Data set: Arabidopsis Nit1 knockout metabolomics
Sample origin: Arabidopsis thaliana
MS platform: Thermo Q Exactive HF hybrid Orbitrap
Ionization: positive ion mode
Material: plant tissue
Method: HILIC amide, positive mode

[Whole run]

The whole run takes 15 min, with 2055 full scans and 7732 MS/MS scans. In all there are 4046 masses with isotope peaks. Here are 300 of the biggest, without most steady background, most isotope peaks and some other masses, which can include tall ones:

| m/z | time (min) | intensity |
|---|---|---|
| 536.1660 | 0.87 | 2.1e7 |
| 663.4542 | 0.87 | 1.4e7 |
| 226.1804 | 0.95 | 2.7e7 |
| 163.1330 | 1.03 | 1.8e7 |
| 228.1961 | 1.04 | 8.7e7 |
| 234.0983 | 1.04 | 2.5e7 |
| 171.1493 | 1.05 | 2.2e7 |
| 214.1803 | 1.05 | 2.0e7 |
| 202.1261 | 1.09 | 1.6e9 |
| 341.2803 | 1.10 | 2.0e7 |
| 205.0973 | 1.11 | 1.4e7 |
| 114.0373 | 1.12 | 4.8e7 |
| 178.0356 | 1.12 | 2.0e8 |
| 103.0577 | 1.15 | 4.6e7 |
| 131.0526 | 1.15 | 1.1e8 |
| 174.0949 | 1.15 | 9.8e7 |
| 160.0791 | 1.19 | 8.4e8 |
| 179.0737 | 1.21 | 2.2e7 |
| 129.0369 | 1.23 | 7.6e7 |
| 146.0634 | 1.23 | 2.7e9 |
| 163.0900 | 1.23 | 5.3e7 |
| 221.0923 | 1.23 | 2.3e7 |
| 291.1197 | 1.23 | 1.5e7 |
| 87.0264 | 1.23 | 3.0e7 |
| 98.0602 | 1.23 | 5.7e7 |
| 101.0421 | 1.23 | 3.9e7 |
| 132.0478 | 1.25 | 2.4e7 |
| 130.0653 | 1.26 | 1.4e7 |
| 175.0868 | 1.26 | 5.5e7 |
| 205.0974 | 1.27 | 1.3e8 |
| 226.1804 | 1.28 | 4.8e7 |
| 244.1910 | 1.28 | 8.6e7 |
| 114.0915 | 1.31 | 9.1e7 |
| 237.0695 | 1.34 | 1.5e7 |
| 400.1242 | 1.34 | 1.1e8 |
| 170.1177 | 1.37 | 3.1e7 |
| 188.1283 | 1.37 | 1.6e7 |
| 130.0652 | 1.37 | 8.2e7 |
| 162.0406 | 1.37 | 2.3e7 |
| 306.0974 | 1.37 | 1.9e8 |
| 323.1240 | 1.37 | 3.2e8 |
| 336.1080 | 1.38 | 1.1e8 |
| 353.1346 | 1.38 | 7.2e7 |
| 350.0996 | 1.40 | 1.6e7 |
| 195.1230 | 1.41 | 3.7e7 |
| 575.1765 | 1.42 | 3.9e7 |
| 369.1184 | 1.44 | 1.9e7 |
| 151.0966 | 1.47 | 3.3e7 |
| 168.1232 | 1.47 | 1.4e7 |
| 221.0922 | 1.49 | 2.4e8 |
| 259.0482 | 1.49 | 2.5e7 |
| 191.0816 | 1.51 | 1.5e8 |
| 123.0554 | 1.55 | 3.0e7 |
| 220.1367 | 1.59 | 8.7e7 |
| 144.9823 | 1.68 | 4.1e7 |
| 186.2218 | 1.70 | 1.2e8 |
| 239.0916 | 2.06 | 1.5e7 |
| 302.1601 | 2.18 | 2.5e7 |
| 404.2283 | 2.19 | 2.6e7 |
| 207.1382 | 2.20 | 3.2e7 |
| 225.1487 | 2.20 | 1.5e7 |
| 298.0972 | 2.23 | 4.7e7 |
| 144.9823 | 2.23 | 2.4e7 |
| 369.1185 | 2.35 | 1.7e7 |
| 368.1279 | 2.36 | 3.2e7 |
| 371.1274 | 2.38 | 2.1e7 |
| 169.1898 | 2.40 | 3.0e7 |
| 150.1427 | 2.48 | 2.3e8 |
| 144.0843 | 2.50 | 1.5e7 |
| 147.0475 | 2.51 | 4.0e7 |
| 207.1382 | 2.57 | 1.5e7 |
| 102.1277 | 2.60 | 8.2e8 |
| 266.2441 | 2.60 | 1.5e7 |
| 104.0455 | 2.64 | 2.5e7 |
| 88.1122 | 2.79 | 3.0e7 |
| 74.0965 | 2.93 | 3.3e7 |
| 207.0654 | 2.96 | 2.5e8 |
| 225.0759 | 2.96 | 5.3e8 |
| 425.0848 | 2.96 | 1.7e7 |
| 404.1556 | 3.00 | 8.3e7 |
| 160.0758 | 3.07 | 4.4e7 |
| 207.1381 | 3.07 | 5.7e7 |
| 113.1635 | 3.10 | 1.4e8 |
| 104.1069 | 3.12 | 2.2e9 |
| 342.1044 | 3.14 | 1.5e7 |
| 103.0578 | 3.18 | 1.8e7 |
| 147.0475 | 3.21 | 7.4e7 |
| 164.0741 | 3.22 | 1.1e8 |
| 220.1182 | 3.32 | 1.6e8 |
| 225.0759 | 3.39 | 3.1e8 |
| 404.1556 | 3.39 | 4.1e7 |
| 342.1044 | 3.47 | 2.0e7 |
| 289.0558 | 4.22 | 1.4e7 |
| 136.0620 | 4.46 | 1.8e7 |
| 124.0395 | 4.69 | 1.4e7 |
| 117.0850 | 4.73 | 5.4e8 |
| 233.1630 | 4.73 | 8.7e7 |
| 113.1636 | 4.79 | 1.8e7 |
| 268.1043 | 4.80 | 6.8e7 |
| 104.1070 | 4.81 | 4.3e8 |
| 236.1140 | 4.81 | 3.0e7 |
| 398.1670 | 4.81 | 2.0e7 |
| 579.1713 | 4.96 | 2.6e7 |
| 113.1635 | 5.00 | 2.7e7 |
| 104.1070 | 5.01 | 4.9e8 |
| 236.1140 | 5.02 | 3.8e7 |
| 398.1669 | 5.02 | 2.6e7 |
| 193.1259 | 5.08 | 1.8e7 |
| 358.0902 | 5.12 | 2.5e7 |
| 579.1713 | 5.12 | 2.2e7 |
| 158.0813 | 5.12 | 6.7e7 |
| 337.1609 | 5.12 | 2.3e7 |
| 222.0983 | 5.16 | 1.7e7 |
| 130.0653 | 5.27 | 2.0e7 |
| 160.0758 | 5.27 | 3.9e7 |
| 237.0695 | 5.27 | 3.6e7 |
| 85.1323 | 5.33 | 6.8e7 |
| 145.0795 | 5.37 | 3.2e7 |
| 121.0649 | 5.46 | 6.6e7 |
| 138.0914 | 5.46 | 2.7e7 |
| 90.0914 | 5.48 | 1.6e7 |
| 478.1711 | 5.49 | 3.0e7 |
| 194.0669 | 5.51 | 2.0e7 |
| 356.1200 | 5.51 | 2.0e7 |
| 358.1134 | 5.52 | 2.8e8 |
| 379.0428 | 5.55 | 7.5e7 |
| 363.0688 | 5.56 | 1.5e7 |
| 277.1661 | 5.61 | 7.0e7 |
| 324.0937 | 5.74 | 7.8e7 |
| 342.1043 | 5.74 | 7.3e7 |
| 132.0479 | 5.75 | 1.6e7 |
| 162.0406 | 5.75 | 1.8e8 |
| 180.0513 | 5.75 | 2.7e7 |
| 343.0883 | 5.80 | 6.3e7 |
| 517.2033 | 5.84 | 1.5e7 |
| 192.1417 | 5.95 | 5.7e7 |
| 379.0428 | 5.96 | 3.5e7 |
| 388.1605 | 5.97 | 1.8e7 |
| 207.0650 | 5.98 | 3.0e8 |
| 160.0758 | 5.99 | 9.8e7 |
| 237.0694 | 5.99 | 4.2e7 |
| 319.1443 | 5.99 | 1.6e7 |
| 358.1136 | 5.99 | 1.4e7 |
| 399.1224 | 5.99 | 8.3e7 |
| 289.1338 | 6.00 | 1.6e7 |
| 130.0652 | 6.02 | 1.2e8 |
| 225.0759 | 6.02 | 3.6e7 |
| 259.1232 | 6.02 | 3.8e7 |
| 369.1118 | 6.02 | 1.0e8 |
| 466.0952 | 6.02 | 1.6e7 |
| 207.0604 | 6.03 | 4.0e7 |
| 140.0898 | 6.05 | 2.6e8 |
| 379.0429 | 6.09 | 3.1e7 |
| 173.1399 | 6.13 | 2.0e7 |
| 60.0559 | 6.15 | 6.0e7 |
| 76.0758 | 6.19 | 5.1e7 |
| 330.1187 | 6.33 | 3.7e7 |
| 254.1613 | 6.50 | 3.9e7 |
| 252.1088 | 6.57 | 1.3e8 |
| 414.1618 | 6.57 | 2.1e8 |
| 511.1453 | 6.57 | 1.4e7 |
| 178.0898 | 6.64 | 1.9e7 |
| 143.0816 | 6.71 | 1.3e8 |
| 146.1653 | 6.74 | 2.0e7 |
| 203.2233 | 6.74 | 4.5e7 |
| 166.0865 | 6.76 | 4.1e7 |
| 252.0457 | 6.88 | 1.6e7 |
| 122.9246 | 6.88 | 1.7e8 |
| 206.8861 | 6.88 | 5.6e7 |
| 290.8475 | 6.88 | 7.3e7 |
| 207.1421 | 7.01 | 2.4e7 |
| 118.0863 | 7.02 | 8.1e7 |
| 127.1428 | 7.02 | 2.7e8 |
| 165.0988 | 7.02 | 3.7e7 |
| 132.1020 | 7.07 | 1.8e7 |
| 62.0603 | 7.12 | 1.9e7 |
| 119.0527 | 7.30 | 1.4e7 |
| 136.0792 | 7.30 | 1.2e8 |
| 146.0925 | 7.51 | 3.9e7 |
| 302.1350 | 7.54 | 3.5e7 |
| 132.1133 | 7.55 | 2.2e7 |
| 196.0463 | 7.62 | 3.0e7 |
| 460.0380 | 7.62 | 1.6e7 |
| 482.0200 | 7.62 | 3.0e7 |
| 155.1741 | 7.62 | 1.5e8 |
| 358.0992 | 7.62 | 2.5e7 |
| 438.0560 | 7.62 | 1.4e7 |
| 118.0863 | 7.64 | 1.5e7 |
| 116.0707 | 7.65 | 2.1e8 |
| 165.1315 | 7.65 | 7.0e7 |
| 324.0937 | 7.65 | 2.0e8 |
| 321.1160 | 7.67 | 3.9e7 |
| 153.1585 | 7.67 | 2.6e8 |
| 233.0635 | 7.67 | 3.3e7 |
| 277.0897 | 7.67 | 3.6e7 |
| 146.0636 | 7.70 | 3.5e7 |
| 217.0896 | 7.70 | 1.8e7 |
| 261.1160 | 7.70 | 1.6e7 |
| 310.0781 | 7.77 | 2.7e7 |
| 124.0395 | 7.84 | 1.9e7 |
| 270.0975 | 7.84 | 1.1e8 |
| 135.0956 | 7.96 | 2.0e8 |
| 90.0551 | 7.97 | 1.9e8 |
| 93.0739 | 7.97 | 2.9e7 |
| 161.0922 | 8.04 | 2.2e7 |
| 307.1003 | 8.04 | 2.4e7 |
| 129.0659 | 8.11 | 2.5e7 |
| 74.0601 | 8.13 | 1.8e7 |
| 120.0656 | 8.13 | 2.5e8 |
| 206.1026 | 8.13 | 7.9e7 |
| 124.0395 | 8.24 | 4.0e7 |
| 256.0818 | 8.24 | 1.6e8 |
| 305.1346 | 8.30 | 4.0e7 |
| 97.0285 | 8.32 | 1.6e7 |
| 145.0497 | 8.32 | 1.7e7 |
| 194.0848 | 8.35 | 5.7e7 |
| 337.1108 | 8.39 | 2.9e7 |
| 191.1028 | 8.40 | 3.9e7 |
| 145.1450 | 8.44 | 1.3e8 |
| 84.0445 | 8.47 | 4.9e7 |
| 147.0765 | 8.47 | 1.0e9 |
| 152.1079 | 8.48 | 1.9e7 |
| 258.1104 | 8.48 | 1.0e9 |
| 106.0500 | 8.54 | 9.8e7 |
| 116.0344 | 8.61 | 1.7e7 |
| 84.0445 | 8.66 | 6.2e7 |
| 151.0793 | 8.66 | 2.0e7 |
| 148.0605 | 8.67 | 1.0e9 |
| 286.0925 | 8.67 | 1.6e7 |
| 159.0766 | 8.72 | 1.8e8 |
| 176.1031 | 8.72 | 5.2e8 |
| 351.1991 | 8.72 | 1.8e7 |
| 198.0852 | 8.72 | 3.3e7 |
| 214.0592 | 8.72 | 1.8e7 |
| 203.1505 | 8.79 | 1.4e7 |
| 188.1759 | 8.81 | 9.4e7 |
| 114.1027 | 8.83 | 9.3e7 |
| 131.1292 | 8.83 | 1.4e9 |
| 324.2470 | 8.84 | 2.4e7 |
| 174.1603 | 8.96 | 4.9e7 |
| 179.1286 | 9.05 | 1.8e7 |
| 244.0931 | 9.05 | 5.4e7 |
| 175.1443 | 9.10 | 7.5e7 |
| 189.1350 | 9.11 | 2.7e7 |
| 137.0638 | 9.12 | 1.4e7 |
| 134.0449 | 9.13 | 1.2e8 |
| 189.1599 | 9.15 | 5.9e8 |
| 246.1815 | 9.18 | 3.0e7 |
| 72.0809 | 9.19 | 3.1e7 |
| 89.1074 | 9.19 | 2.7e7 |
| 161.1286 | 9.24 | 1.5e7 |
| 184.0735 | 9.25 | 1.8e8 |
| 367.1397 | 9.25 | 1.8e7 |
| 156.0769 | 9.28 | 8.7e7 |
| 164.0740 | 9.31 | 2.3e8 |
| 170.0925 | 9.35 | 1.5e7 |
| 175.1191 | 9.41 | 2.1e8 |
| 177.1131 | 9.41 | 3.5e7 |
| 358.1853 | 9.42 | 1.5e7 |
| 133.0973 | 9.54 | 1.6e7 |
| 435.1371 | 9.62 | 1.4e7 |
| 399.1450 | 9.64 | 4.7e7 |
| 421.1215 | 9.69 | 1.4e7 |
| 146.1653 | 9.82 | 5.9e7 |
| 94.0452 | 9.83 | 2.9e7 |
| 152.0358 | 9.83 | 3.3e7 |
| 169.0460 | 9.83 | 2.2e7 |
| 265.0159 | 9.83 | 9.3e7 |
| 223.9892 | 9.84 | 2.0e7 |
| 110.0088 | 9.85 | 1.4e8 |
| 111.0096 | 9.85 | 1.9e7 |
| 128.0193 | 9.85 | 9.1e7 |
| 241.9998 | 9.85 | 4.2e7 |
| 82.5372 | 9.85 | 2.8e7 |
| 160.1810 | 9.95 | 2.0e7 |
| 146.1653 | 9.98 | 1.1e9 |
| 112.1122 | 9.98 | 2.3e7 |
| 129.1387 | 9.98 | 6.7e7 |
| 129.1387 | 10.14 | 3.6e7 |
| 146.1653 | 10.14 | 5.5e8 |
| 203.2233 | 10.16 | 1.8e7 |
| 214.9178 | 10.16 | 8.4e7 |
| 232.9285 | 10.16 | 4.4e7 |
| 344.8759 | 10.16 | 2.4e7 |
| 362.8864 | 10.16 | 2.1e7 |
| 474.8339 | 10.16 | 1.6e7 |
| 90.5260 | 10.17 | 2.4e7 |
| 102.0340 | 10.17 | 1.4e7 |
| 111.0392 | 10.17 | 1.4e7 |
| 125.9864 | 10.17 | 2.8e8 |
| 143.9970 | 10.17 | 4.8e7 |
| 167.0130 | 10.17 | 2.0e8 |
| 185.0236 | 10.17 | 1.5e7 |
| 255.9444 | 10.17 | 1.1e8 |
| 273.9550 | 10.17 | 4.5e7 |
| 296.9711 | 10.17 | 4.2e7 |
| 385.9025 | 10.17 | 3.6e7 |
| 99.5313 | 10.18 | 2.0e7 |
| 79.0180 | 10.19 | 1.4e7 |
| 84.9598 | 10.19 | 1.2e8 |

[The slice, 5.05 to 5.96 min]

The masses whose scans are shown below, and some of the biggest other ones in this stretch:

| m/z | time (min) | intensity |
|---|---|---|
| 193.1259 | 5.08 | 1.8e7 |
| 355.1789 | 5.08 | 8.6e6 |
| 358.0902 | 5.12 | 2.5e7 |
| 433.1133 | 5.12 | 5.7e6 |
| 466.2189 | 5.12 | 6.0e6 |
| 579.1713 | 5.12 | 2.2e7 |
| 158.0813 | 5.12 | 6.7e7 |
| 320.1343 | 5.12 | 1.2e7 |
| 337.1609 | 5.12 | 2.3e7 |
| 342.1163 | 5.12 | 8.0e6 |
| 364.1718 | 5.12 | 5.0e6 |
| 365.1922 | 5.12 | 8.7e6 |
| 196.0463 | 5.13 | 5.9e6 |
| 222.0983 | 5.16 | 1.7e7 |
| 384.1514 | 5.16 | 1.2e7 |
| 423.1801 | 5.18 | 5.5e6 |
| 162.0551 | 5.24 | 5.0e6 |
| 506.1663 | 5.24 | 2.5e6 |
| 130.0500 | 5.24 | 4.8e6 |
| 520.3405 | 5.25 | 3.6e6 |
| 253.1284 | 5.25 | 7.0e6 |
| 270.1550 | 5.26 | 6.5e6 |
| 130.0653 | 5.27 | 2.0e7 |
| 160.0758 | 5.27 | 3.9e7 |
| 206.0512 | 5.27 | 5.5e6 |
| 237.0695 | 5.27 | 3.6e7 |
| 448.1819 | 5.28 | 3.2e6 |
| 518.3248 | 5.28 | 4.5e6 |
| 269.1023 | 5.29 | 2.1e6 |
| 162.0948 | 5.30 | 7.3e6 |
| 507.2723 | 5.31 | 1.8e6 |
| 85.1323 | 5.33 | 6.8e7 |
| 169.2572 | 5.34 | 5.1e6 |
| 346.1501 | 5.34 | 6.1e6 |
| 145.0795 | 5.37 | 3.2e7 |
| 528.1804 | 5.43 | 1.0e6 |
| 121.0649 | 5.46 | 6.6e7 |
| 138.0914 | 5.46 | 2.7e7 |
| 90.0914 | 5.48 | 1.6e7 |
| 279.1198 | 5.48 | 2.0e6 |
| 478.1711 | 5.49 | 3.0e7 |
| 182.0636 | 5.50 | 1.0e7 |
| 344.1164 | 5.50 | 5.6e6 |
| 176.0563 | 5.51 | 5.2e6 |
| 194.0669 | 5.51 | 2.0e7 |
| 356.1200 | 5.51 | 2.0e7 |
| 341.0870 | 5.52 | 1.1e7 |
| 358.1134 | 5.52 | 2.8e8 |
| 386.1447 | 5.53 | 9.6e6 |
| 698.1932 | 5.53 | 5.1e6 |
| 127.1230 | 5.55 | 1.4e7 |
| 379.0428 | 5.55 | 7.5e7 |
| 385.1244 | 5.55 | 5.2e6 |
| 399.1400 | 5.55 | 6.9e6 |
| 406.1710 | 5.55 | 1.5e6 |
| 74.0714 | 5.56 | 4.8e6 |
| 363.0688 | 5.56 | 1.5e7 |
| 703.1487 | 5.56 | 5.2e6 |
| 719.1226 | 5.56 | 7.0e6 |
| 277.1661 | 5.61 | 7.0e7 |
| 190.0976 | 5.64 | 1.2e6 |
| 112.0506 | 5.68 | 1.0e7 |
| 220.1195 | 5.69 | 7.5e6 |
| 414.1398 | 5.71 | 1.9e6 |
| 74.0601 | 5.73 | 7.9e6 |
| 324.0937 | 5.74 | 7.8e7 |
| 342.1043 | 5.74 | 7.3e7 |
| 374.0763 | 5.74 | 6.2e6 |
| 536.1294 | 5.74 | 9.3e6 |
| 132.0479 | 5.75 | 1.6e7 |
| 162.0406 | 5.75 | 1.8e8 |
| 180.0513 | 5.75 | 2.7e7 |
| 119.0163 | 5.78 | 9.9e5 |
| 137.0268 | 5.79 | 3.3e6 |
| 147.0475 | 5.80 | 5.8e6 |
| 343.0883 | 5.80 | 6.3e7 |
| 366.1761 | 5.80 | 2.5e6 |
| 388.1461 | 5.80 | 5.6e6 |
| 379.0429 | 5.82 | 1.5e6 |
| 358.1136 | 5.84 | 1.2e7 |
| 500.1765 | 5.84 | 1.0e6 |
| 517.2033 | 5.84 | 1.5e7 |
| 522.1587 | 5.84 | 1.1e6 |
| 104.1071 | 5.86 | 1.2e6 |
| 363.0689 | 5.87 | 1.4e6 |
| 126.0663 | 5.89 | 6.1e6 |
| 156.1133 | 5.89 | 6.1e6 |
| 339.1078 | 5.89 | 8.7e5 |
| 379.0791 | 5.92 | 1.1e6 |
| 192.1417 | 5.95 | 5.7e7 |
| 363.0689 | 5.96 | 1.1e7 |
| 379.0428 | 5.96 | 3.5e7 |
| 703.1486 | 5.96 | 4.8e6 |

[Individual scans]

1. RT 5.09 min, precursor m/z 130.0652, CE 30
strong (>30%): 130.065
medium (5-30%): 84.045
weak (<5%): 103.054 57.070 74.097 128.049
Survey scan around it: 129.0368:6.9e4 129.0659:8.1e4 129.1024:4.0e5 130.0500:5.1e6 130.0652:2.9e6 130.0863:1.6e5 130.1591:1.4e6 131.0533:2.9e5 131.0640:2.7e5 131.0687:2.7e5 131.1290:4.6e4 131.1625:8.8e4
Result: Ion formula probably C9H8N+. The spectrum may be mixed.

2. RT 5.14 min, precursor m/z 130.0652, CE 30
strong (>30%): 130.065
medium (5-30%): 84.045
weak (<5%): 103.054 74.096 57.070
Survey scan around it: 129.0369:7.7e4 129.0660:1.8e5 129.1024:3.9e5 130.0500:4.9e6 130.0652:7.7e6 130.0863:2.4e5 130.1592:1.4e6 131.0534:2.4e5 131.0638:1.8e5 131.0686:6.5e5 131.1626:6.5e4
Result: Ion formula C9H8N+; adduct and structure open. This scan alone may not settle the call.

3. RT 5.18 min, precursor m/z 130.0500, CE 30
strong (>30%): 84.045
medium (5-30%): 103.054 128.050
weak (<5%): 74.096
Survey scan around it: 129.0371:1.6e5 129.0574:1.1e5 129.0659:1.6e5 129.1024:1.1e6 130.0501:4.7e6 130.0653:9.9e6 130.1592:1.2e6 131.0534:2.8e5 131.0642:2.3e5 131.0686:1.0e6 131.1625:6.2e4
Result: Ion formula C5H8NO3+; adduct and structure open. (p = 1.00) The spectrum may be mixed.
Peak assignments: 84.045 C4H6NO+

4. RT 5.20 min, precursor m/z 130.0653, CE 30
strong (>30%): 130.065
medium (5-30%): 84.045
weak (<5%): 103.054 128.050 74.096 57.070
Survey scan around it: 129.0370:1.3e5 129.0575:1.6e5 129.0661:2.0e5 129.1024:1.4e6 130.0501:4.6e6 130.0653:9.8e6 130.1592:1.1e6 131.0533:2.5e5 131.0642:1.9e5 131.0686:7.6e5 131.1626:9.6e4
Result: Ion formula probably C9H8N+. May be an in-source fragment.

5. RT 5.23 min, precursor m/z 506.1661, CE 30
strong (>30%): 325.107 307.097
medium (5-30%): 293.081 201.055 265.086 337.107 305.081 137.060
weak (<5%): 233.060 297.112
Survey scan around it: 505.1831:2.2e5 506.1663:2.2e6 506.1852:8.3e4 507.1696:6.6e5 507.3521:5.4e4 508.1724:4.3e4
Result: Ion formula C24H28NO11+; adduct and structure open. (p = 0.92).
Peak assignments: 337.107 C20H17O5+; 325.107 C19H17O5+; 307.097 C19H15O4+; 293.081 C18H13O4+; 265.086 C17H13O3+; 201.055 C12H9O3+; 137.060 C8H9O2+

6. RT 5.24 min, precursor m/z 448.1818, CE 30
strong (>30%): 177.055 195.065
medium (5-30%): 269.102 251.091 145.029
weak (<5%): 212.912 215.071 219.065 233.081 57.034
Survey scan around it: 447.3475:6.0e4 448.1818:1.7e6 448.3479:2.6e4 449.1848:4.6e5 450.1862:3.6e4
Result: [M+NH4]+ of C19H26O11; a weak lead is COc1cc(C=CC(=O)OCC(CO)OC2OC(CO)C(O)C(O)C2O)ccc1O or something close to it. (p = 0.51).
Peak assignments: 269.102 C13H17O6+; 251.091 C13H15O5+; 195.065 C10H11O4+; 177.055 C10H9O3+; 145.029 C9H5O2+

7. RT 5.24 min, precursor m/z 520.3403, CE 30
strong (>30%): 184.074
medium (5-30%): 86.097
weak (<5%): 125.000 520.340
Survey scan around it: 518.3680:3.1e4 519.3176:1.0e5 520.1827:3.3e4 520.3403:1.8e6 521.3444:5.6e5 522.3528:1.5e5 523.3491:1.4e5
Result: Likely formula C26H50NO7P ([M+H]+, ion C26H51NO7P+). (p = 0.92). Class: Glycerophospholipids.
Peak assignments: 520.340 C26H51NO7P+ (precursor); 184.074 C5H15NO4P+; 86.097 C5H12N+

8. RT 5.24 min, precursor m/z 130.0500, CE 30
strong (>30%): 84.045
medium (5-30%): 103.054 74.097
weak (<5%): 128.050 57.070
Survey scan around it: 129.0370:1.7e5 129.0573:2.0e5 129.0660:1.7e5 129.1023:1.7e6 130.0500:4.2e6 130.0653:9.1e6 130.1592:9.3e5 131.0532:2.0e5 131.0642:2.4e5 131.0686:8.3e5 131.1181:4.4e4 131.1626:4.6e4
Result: Ion formula C5H8NO3+; adduct and structure open. (p = 1.00) The spectrum may be mixed.
Peak assignments: 84.045 C4H6NO+

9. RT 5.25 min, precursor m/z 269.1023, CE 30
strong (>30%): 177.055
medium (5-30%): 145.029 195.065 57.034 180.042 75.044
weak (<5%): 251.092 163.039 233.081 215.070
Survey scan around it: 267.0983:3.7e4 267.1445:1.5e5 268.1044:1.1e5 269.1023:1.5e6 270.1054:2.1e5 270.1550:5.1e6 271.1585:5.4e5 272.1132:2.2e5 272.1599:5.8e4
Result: Comes out with scan 6, which has this ion among its fragments, so it may be a piece broken off in the ion source. From this scan alone: Ion formula C13H17O6+; adduct and structure open. (p = 1.00). Class: Cinnamic acids and derivatives.
Peak assignments: 195.065 C10H11O4+; 177.055 C10H9O3+; 145.029 C9H5O2+; 75.044 C3H7O2+; 57.034 C3H5O+

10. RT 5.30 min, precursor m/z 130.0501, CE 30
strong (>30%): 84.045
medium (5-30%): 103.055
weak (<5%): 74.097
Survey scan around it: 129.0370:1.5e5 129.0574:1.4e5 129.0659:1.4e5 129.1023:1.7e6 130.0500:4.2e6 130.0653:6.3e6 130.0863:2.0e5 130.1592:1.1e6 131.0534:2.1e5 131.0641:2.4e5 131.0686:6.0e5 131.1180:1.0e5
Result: Likely formula C5H7NO3 ([M+H]+, ion C5H8NO3+). (p = 0.71) The spectrum may be mixed.
Peak assignments: 84.045 C4H6NO+
Chance of each structure for C5H7NO3 [M+H]+: Pyroglutamic acid, O=C1CCC(C(=O)O)N1: 0.11; something else: 0.89

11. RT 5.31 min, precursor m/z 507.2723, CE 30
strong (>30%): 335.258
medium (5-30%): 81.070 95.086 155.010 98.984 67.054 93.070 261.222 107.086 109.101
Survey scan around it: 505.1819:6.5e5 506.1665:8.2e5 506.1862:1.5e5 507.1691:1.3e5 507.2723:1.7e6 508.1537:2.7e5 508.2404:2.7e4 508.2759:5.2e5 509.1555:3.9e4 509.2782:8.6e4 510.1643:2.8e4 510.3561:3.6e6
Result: Lipid LPG 18:3 (C24H43O9P, [M+H]+); chains and positions are not fixed. (p = 0.90).
Peak assignments: 335.258 C21H35O3+; 261.222 C18H29O+; 155.010 C3H8O5P+; 109.101 C8H13+; 107.086 C8H11+; 98.984 H4O4P+; 95.086 C7H11+; 93.070 C7H9+; 81.070 C6H9+; 67.054 C5H7+

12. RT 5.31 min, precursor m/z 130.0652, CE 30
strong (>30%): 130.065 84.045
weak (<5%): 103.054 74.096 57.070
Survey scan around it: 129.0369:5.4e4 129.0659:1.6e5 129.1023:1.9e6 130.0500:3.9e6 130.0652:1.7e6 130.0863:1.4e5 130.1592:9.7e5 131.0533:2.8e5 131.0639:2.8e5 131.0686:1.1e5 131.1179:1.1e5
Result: Ion formula C9H8N+; adduct and structure open. This scan alone may not settle the call. The spectrum may be mixed.

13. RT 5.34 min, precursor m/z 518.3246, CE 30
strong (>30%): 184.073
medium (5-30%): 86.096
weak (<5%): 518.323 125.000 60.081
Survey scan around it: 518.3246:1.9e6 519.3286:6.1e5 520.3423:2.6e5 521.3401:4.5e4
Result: Likely formula C26H48NO7P ([M+H]+, ion C26H49NO7P+). (p = 0.77). Class: Glycerophospholipids.
Peak assignments: 518.323 C26H49NO7P+ (precursor); 184.073 C5H15NO4P+; 86.096 C5H12N+

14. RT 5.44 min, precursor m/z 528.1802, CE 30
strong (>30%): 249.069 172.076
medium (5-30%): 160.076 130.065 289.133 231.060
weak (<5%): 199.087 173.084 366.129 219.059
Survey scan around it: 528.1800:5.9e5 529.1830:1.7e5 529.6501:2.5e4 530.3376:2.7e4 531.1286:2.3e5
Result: Likely formula C26H29N3O7S ([M+H]+, ion C26H30N3O7S+). (p = 0.96).
Peak assignments: 289.133 C19H17N2O+; 231.060 C12H11N2OS+; 199.087 C12H11N2O+; 172.076 C11H10NO+; 160.076 C10H10NO+; 130.065 C9H8N+

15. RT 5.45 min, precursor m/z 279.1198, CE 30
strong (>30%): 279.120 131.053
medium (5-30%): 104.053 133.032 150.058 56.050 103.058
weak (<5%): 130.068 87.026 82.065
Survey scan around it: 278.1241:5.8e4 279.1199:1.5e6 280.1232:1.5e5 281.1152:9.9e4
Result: Ion formula probably C11H23N2O2S2+. (p = 0.70). Class: Carboxylic acids and derivatives.
Peak assignments: 279.120 C11H23N2O2S2+ (precursor); 150.058 C5H12NO2S+; 133.032 C5H9O2S+; 131.053 C6H11OS+; 130.068 C6H12NS+; 104.053 C4H10NS+; 103.058 C5H11S+; 87.026 C4H7S+; 82.065 C5H8N+; 56.050 C3H6N+
Chance of each structure for C11H22N2O2S2 [M+H]+: CSCCC(N)C(=O)NC(CCSC)C(C)=O: 0.24; something else: 0.76

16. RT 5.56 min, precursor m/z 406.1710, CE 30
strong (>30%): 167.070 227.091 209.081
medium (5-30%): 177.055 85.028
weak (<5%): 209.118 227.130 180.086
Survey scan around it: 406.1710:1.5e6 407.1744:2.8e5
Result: Ion formula C17H28NO10+; adduct and structure open. (p = 1.00). Class: Organooxygen compounds.
Peak assignments: 227.091 C11H15O5+; 209.118 C12H17O3+; 209.081 C11H13O4+; 177.055 C10H9O3+; 167.070 C9H11O3+; 85.028 C4H5O2+

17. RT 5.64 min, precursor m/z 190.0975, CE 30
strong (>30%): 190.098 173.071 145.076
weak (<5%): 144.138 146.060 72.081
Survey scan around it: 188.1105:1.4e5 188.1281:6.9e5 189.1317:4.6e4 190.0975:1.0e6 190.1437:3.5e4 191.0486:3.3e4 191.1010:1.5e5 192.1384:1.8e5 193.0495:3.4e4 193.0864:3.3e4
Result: Likely formula C10H11N3O ([M+H]+, ion C10H12N3O+). (p = 0.88).
Peak assignments: 190.098 C10H12N3O+ (precursor); 173.071 C10H9N2O+; 145.076 C9H9N2+
Chance of each structure for C10H11N3O [M+H]+: 2-(5-hydroxy-1H-indol-3-yl)ethanimidamide, N=C(N)Cc1c[nH]c2ccc(O)cc12: 0.48; NNC(=O)Cc1c[nH]c2ccccc12: 0.05; something else: 0.47

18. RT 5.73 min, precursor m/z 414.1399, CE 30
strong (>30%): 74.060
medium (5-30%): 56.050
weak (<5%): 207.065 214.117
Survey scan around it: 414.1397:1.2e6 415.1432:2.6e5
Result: Ion formula probably C18H24NO10+. (p = 0.69).
Peak assignments: 74.060 C3H8NO+; 56.050 C3H6N+

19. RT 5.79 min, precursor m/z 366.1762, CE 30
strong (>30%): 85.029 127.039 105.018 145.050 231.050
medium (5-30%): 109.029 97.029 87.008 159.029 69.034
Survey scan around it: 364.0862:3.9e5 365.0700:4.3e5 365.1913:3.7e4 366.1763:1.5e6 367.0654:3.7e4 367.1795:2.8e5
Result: Likely formula C15H24O9 ([M+NH4]+, ion C15H28NO9+). (p = 1.00).
Peak assignments: 159.029 C6H7O5+; 145.050 C6H9O4+; 127.039 C6H7O3+; 109.029 C6H5O2+; 105.018 C3H5O4+; 97.029 C5H5O2+; 87.008 C3H3O3+; 85.029 C4H5O2+; 69.034 C4H5O+
Chance of each structure for C15H24O9 [M+NH4]+: CCC=CCCOC1OC(COC(=O)CC(=O)O)C(O)C(O)C1O: 0.43; something else: 0.57

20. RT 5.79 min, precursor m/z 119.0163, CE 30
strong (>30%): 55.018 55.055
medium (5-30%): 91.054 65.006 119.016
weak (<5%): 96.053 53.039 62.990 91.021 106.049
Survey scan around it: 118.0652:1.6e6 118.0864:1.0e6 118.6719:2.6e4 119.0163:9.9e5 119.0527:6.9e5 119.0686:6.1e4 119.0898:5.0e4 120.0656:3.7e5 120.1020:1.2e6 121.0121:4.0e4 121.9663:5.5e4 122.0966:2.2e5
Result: Ion formula C4H7O2S+; adduct and structure open. (p = 0.99).
Peak assignments: 119.016 C4H7O2S+ (precursor); 65.006 CH5OS+; 55.055 C4H7+; 55.018 C3H3O+
Chance of each structure: 3-methylsulfinylpropanoic acid, C[S+]([O-])CCC(=O)O as [M+H-H2O]+: 0.22; methylsulfanyl prop-2-enoate, C=CC(=O)OSC as [M+H]+: 0.06; something else: 0.72

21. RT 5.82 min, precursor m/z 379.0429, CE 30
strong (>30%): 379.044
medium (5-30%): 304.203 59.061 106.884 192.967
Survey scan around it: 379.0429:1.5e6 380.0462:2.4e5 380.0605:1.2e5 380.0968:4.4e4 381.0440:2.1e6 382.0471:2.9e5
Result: Ion formula C15H16KO9+; adduct and structure open. This ion alone may not settle the call.

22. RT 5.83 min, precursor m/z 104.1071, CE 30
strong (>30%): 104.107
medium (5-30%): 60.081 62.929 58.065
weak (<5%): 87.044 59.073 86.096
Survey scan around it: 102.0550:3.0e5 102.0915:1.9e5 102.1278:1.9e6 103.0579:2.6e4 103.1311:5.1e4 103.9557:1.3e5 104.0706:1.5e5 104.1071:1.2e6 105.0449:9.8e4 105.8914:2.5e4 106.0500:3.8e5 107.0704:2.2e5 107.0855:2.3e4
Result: [M]+ of C5H14NO, probably Choline, C[N+](C)(C)CCO. (p = 0.90). Class: Organonitrogen compounds.
Peak assignments: 104.107 C5H14NO+ (precursor); 60.081 C3H10N+ protonated trimethylamine; 58.065 C3H8N+ dimethyliminium
Chance of each structure for C5H14NO [M]+: Choline, C[N+](C)(C)CCO: 0.90; something else: 0.10

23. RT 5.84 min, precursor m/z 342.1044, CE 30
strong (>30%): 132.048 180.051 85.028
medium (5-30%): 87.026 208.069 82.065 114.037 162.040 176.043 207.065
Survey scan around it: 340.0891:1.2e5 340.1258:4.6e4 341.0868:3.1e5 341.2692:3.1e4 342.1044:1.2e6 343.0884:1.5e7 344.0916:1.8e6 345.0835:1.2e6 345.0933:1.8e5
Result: [M+H]+ of C12H23NO6S2; best candidate, uncertain: 4-(methylthio)butyldesulfoglucosinolate, CSCCCCC(=NO)SC1OC(CO)C(O)C(O)C1O. (p = 0.66). Class: Organooxygen compounds.
Peak assignments: 180.051 C6H14NOS2+; 162.040 C6H12NS2+; 132.048 C5H10NOS+; 114.037 C5H8NS+; 87.026 C4H7S+; 85.028 C4H5O2+; 82.065 C5H8N+
Chance of each structure for C12H23NO6S2 [M+H]+: 4-(methylthio)butyldesulfoglucosinolate, CSCCCCC(=NO)SC1OC(CO)C(O)C(O)C1O: 0.66; something else: 0.34

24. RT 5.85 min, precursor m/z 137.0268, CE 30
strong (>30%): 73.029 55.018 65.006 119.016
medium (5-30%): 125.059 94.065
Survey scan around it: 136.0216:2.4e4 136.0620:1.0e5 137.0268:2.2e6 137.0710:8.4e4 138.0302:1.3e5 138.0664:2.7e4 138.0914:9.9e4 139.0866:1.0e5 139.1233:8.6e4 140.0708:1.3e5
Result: [M+H]+ of C4H8O3S, probably 3-methylsulfinylpropanoic acid, C[S+]([O-])CCC(=O)O. (p = 0.72). Class: Sulfoxides.
Peak assignments: 119.016 C4H7O2S+; 73.029 C3H5O2+; 65.006 CH5OS+; 55.018 C3H3O+
Chance of each structure for C4H8O3S [M+H]+: 3-methylsulfinylpropanoic acid, C[S+]([O-])CCC(=O)O: 0.72; something else: 0.28

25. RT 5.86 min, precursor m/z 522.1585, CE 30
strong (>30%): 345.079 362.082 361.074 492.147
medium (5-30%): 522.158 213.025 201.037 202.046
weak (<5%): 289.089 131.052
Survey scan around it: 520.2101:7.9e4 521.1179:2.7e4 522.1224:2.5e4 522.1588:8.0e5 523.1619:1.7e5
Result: Likely formula C22H29NO12 ([M+Na]+, ion C22H29NNaO12+). (p = 0.97).
Peak assignments: 522.158 C22H29NNaO12+ (precursor); 492.147 C21H27NNaO11+; 361.074 C12H18NaO11+; 345.079 C12H18NaO10+; 289.089 C10H18NaO8+; 213.025 C5H9O9+; 201.037 C6H10NaO6+
Chance of each structure for C22H29NO12 [M+Na]+: COn1cc(CC2(O)C(=O)OC(C(CO)OC3OC(CO)C(O)C(O)C3O)C2O)c2ccccc21: 0.44; COn1cc(CC2(O)C(=O)OC(C(O)COC3OC(CO)C(O)C(O)C3O)C2O)c2ccccc21 (in silico): 0.04; something else: 0.52

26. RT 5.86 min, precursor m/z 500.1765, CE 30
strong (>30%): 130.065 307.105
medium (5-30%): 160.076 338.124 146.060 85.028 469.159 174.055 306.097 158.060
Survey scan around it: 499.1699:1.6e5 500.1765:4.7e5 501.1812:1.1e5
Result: Elutes with scan 25, and together they fit one molecule, C22H29NO12, as [M+Na]+ there and [M+H]+ here. The ion is then C22H30NO12+.
Peak assignments: 338.124 C16H20NO7+; 307.105 C15H17NO6+•; 306.097 C15H16NO6+; 174.055 C10H8NO2+; 160.076 C10H10NO+; 158.060 C10H8NO+; 146.060 C9H8NO+; 130.065 C9H8N+; 85.028 C4H5O2+

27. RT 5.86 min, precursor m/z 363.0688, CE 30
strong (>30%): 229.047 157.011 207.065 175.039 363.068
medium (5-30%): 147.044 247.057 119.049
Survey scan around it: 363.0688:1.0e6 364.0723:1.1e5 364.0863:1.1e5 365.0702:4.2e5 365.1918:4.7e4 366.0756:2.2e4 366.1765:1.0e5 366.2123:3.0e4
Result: [M+Na]+ of C15H16O9, probably Sinapoyl malate, COc1cc(C=CC(=O)OC(CC(=O)O)C(=O)O)cc(OC)c1O. (p = 0.83). Class: Cinnamic acids and derivatives.
Peak assignments: 363.068 C15H16NaO9+ (precursor); 247.057 C11H12NaO5+; 229.047 C11H10NaO4+; 207.065 C11H11O4+; 175.039 C10H7O3+; 157.011 C4H6NaO5+; 147.044 C9H7O2+ coumaroyl acylium; 119.049 C8H7O+
Chance of each structure for C15H16O9 [M+Na]+: Sinapoyl malate, COc1cc(C=CC(=O)OC(CC(=O)O)C(=O)O)cc(OC)c1O: 0.83; something else: 0.17

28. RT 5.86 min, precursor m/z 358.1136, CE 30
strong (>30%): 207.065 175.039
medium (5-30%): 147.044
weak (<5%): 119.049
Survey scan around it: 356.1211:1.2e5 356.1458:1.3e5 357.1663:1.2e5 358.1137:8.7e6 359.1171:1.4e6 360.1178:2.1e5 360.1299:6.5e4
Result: [M+NH4]+ of C15H16O9; best candidate, uncertain: Sinapoyl malate, COc1cc(C=CC(=O)OC(CC(=O)O)C(=O)O)cc(OC)c1O. (p = 0.55). Class: Cinnamic acids and derivatives.
Peak assignments: 207.065 C11H11O4+; 175.039 C10H7O3+; 147.044 C9H7O2+
Chance of each structure for C15H16O9 [M+NH4]+: Sinapoyl malate, COc1cc(C=CC(=O)OC(CC(=O)O)C(=O)O)cc(OC)c1O: 0.55; something else: 0.45

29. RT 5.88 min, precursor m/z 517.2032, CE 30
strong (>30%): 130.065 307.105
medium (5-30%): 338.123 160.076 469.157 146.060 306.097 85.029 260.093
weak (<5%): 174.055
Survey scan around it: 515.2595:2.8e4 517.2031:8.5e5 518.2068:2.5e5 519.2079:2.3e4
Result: Comes out with scan 25, and together they fit one molecule, C22H29NO12, as [M+Na]+ there and [M+NH4]+ here. [M+NH4]+ of C22H29NO12; a weak lead is O=C(O)Cc1cn(C2OC(CO)C(O)C(O)C2OC2OC(CO)C(O)C(O)C2O)c2ccccc12 or something close to it. (p = 0.68).
Peak assignments: 469.157 C21H27NO11+•; 338.123 C16H20NO7+; 307.105 C15H17NO6+•; 306.097 C15H16NO6+; 260.093 C14H14NO4+; 174.055 C10H8NO2+; 160.076 C10H10NO+; 146.060 C9H8NO+; 130.065 C9H8N+; 85.029 C4H5O2+

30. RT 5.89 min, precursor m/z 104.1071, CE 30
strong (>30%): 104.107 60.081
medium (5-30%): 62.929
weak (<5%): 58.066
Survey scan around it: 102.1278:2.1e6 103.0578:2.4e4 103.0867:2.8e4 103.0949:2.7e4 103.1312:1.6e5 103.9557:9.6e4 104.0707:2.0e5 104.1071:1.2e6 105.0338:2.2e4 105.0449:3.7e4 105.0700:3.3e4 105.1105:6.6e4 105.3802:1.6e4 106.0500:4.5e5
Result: Likely Choline, C[N+](C)(C)CCO or a close isomer (C5H14NO, [M]+). (p = 0.83). Class: Organonitrogen compounds.
Peak assignments: 104.107 C5H14NO+ (precursor); 60.081 C3H10N+; 58.066 C3H8N+
Chance of each structure for C5H14NO [M]+: Choline, C[N+](C)(C)CCO: 0.46; something else: 0.54

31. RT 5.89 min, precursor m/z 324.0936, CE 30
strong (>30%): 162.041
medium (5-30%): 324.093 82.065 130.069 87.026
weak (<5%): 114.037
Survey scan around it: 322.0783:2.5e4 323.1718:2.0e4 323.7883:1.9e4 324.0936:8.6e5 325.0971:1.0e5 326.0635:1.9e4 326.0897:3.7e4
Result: Ion formula probably C12H22NO5S2+. (p = 0.84).
Peak assignments: 324.093 C12H22NO5S2+ (precursor); 162.041 C6H12NS2+; 130.069 C6H12NS+; 87.026 C4H7S+; 82.065 C5H8N+

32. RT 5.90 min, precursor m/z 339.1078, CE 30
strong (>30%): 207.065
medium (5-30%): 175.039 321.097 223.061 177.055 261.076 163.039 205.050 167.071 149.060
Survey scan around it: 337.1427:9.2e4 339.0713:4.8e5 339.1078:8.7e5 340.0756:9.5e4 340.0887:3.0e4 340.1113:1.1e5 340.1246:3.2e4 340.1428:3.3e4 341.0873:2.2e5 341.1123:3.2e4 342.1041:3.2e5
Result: Ion formula C16H19O8+; adduct and structure open. (p = 0.99).
Peak assignments: 321.097 C16H17O7+; 261.076 C14H13O5+; 223.061 C11H11O5+; 207.065 C11H11O4+; 205.050 C11H9O4+; 177.055 C10H9O3+; 175.039 C10H7O3+; 167.071 C9H11O3+; 163.039 C9H7O3+; 149.060 C9H9O2+

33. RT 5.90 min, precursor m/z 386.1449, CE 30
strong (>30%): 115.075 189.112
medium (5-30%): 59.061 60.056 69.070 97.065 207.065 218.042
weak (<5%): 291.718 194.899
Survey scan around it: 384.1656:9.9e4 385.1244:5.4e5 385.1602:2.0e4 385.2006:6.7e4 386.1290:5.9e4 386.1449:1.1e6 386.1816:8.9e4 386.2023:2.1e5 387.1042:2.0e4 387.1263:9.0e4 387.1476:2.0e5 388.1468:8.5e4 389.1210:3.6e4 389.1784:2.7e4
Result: Ion formula C17H24NO9+; adduct and structure open. This scan alone may not settle the call. (p = 0.93).
Peak assignments: 207.065 C11H11O4+; 189.112 C9H17O4+; 115.075 C6H11O2+; 97.065 C6H9O+; 69.070 C5H9+

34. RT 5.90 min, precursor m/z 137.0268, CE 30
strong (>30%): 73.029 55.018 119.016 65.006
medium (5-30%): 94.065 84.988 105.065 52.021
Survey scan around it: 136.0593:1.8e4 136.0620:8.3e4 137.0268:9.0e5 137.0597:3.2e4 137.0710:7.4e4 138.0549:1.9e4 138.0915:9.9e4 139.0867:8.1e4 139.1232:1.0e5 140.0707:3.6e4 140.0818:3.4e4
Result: [M+H]+ of C4H8O3S, probably 3-methylsulfinylpropanoic acid, C[S+]([O-])CCC(=O)O. (p = 0.71). Class: Sulfoxides.
Peak assignments: 119.016 C4H7O2S+; 73.029 C3H5O2+; 65.006 CH5OS+; 55.018 C3H3O+
Chance of each structure for C4H8O3S [M+H]+: 3-methylsulfinylpropanoic acid, C[S+]([O-])CCC(=O)O: 0.71; something else: 0.29

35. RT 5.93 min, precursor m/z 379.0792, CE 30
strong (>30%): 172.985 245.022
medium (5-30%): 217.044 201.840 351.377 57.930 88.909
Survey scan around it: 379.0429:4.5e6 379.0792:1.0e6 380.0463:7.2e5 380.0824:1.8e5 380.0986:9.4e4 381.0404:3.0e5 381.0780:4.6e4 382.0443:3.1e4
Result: Likely formula C16H20O8 ([M+K]+, ion C16H20KO8+). (p = 0.91). Class: Cinnamic acids and derivatives. This ion alone may not settle the call.
Peak assignments: 245.022 C11H10KO4+; 172.985 C4H6KO5+

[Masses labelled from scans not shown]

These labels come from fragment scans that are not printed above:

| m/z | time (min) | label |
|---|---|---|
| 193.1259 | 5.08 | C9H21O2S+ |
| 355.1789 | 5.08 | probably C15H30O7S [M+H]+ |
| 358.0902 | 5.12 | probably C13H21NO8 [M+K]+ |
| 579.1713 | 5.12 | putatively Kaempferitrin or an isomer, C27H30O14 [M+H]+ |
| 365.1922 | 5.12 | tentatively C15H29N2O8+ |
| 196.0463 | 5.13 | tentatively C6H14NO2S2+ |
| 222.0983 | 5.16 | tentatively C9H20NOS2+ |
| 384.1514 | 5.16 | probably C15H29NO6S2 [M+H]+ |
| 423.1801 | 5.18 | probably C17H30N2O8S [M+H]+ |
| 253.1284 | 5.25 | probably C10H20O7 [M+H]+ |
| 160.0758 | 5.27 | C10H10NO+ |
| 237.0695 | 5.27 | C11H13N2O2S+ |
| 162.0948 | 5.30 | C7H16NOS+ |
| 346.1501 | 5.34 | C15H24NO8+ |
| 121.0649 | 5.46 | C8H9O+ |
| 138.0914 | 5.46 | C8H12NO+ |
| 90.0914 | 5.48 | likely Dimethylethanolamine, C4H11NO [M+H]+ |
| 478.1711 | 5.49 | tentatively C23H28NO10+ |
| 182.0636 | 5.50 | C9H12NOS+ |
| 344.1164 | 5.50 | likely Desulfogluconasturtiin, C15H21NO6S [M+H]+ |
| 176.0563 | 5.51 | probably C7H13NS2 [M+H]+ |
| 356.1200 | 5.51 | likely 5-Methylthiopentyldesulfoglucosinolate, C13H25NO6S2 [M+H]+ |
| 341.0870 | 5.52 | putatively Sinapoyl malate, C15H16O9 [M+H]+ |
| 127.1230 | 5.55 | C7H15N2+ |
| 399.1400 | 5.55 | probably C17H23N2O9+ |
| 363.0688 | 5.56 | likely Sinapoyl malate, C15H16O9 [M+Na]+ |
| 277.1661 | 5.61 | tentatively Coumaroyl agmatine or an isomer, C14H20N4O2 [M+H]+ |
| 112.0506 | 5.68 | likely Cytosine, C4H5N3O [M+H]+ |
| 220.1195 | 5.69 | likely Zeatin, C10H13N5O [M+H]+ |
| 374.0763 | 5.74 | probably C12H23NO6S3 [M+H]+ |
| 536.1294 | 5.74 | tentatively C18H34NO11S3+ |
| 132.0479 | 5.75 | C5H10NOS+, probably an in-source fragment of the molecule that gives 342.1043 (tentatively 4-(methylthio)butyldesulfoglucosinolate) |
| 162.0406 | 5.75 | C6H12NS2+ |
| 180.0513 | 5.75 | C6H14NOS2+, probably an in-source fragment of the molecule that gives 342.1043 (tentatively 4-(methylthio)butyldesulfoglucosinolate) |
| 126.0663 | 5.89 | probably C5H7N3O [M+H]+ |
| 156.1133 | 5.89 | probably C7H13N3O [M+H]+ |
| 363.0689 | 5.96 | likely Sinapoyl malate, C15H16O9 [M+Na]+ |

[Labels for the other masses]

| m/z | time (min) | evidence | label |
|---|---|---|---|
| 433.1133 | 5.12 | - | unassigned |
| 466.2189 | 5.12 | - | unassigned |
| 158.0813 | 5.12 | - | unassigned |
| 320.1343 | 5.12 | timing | probably [M+H]+ of the molecule that gives 358.0902 (C13H21NO8) |
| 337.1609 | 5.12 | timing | probably [M+NH4]+ of the molecule that gives 358.0902 (C13H21NO8) |
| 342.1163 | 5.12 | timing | probably [M+Na]+ of the molecule that gives 358.0902 (C13H21NO8) |
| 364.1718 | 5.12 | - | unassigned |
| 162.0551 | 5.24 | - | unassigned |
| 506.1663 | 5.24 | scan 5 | C24H28NO11+ |
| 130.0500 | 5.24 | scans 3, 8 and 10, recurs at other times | probably C5H7NO3 [M+H]+ (the spectrum may be mixed) (perhaps background, or a peak's tail) |
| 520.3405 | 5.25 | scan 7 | probably C26H50NO7P [M+H]+ |
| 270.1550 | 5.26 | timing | probably [M+NH4]+ of the molecule that gives 253.1284 (C10H20O7) |
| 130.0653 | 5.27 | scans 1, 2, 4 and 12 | tentatively C9H8N+ (the spectrum may be mixed) |
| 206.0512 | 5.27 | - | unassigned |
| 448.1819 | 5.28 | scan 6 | tentatively COc1cc(C=CC(=O)OCC(CO)OC2OC(CO)C(O)C(O)C2O)ccc1O or an isomer, C19H26O11 [M+NH4]+ |
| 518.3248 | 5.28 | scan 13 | probably C26H48NO7P [M+H]+ |
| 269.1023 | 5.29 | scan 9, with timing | C13H17O6+, probably an in-source fragment of the molecule that gives 448.1819 (C19H26O11) |
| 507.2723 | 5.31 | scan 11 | LPG 18:3, C24H43O9P [M+H]+ |
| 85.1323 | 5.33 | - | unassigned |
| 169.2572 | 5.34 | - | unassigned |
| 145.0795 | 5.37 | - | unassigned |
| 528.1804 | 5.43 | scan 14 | probably C26H29N3O7S [M+H]+ |
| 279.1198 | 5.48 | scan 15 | tentatively C11H23N2O2S2+ |
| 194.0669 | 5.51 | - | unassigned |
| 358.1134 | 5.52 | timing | probably [M+NH4]+ of the molecule that gives 341.0870 (putatively Sinapoyl malate) |
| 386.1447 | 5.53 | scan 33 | probably C17H24NO9+ |
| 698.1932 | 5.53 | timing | probably [2M+NH4]+ of the molecule that gives 341.0870 (putatively Sinapoyl malate) |
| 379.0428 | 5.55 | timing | probably [M+K]+ of the molecule that gives 363.0688 (likely Sinapoyl malate) |
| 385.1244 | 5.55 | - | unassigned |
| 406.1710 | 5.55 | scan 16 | C17H28NO10+ |
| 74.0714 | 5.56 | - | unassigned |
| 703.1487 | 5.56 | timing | probably [2M+Na]+ of the molecule that gives 363.0688 (likely Sinapoyl malate) |
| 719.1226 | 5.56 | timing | probably [2M+K]+ of the molecule that gives 363.0688 (likely Sinapoyl malate) |
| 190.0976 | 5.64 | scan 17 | probably C10H11N3O [M+H]+ |
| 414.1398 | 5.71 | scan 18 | tentatively C18H24NO10+ |
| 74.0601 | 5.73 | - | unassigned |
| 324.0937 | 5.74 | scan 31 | tentatively C12H22NO5S2+ |
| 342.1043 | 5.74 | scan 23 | tentatively 4-(methylthio)butyldesulfoglucosinolate, C12H23NO6S2 [M+H]+ |
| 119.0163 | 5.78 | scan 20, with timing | probably [M+H-H2O]+ of the molecule that gives 137.0268 (likely 3-methylsulfinylpropanoic acid) |
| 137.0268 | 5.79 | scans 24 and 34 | likely 3-methylsulfinylpropanoic acid, C4H8O3S [M+H]+ |
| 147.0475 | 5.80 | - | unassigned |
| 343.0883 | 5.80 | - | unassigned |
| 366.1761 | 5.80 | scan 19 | probably C15H24O9 [M+NH4]+ |
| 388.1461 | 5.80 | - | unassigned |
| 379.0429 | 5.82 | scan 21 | probably C15H16KO9+ |
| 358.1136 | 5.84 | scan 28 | tentatively Sinapoyl malate, C15H16O9 [M+NH4]+ |
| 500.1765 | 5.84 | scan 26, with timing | probably [M+H]+ of the molecule that gives 517.2033 (C22H29NO12) |
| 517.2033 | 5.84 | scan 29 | tentatively O=C(O)Cc1cn(C2OC(CO)C(O)C(O)C2OC2OC(CO)C(O)C(O)C2O)c2ccccc12 or an isomer, C22H29NO12 [M+NH4]+ |
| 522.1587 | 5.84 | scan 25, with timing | probably [M+Na]+ of the molecule that gives 517.2033 (C22H29NO12) |
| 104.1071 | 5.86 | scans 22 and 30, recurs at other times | likely Choline, C5H14NO [M]+ (perhaps background, or a peak's tail) |
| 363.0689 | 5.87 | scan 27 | likely Sinapoyl malate, C15H16O9 [M+Na]+ |
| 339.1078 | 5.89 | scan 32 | C16H19O8+ |
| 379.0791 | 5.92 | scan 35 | probably C16H20O8 [M+K]+ |
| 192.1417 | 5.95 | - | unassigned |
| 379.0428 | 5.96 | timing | probably [M+K]+ of the molecule that gives 363.0689 (likely Sinapoyl malate) |
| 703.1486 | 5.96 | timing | probably [2M+Na]+ of the molecule that gives 363.0689 (likely Sinapoyl malate) |

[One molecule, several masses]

- At 5.12 min, 4 masses probably come from one molecule, C13H21NO8: 358.0902 [M+K]+, 320.1343 [M+H]+, 342.1163 [M+Na]+ and 337.1609 [M+NH4]+.
- At 5.25 min, 2 masses probably come from one molecule, C10H20O7: 253.1284 [M+H]+ and 270.1550 [M+NH4]+.
- At 5.28 min, 2 masses probably come from one molecule, tentatively COc1cc(C=CC(=O)OCC(CO)OC2OC(CO)C(O)C(O)C2O)ccc1O or an isomer (C19H26O11): 448.1819 [M+NH4]+ and 269.1023 fragment.
- At 5.52 min, 3 masses probably come from one molecule, putatively Sinapoyl malate (C15H16O9): 341.0870 [M+H]+, 358.1134 [M+NH4]+ and 698.1932 [2M+NH4]+.
- At 5.56 min, 4 masses probably come from one molecule, likely Sinapoyl malate (C15H16O9): 363.0688 [M+Na]+, 379.0428 [M+K]+, 703.1487 [2M+Na]+ and 719.1226 [2M+K]+.
- At 5.74 min, 3 masses probably come from one molecule, tentatively 4-(methylthio)butyldesulfoglucosinolate (C12H23NO6S2): 342.1043 [M+H]+, 132.0479 fragment and 180.0513 fragment.
- At 5.79 min, 2 masses probably come from one molecule, likely 3-methylsulfinylpropanoic acid (C4H8O3S): 137.0268 [M+H]+ and 119.0163 [M+H-H2O]+.
- At 5.84 min, 3 masses probably come from one molecule, tentatively O=C(O)Cc1cn(C2OC(CO)C(O)C(O)C2OC2OC(CO)C(O)C(O)C2O)c2ccccc12 or an isomer (C22H29NO12): 517.2033 [M+NH4]+, 500.1765 [M+H]+ and 522.1587 [M+Na]+.
- At 5.96 min, 3 masses probably come from one molecule, likely Sinapoyl malate (C15H16O9): 363.0689 [M+Na]+, 379.0428 [M+K]+ and 703.1486 [2M+Na]+.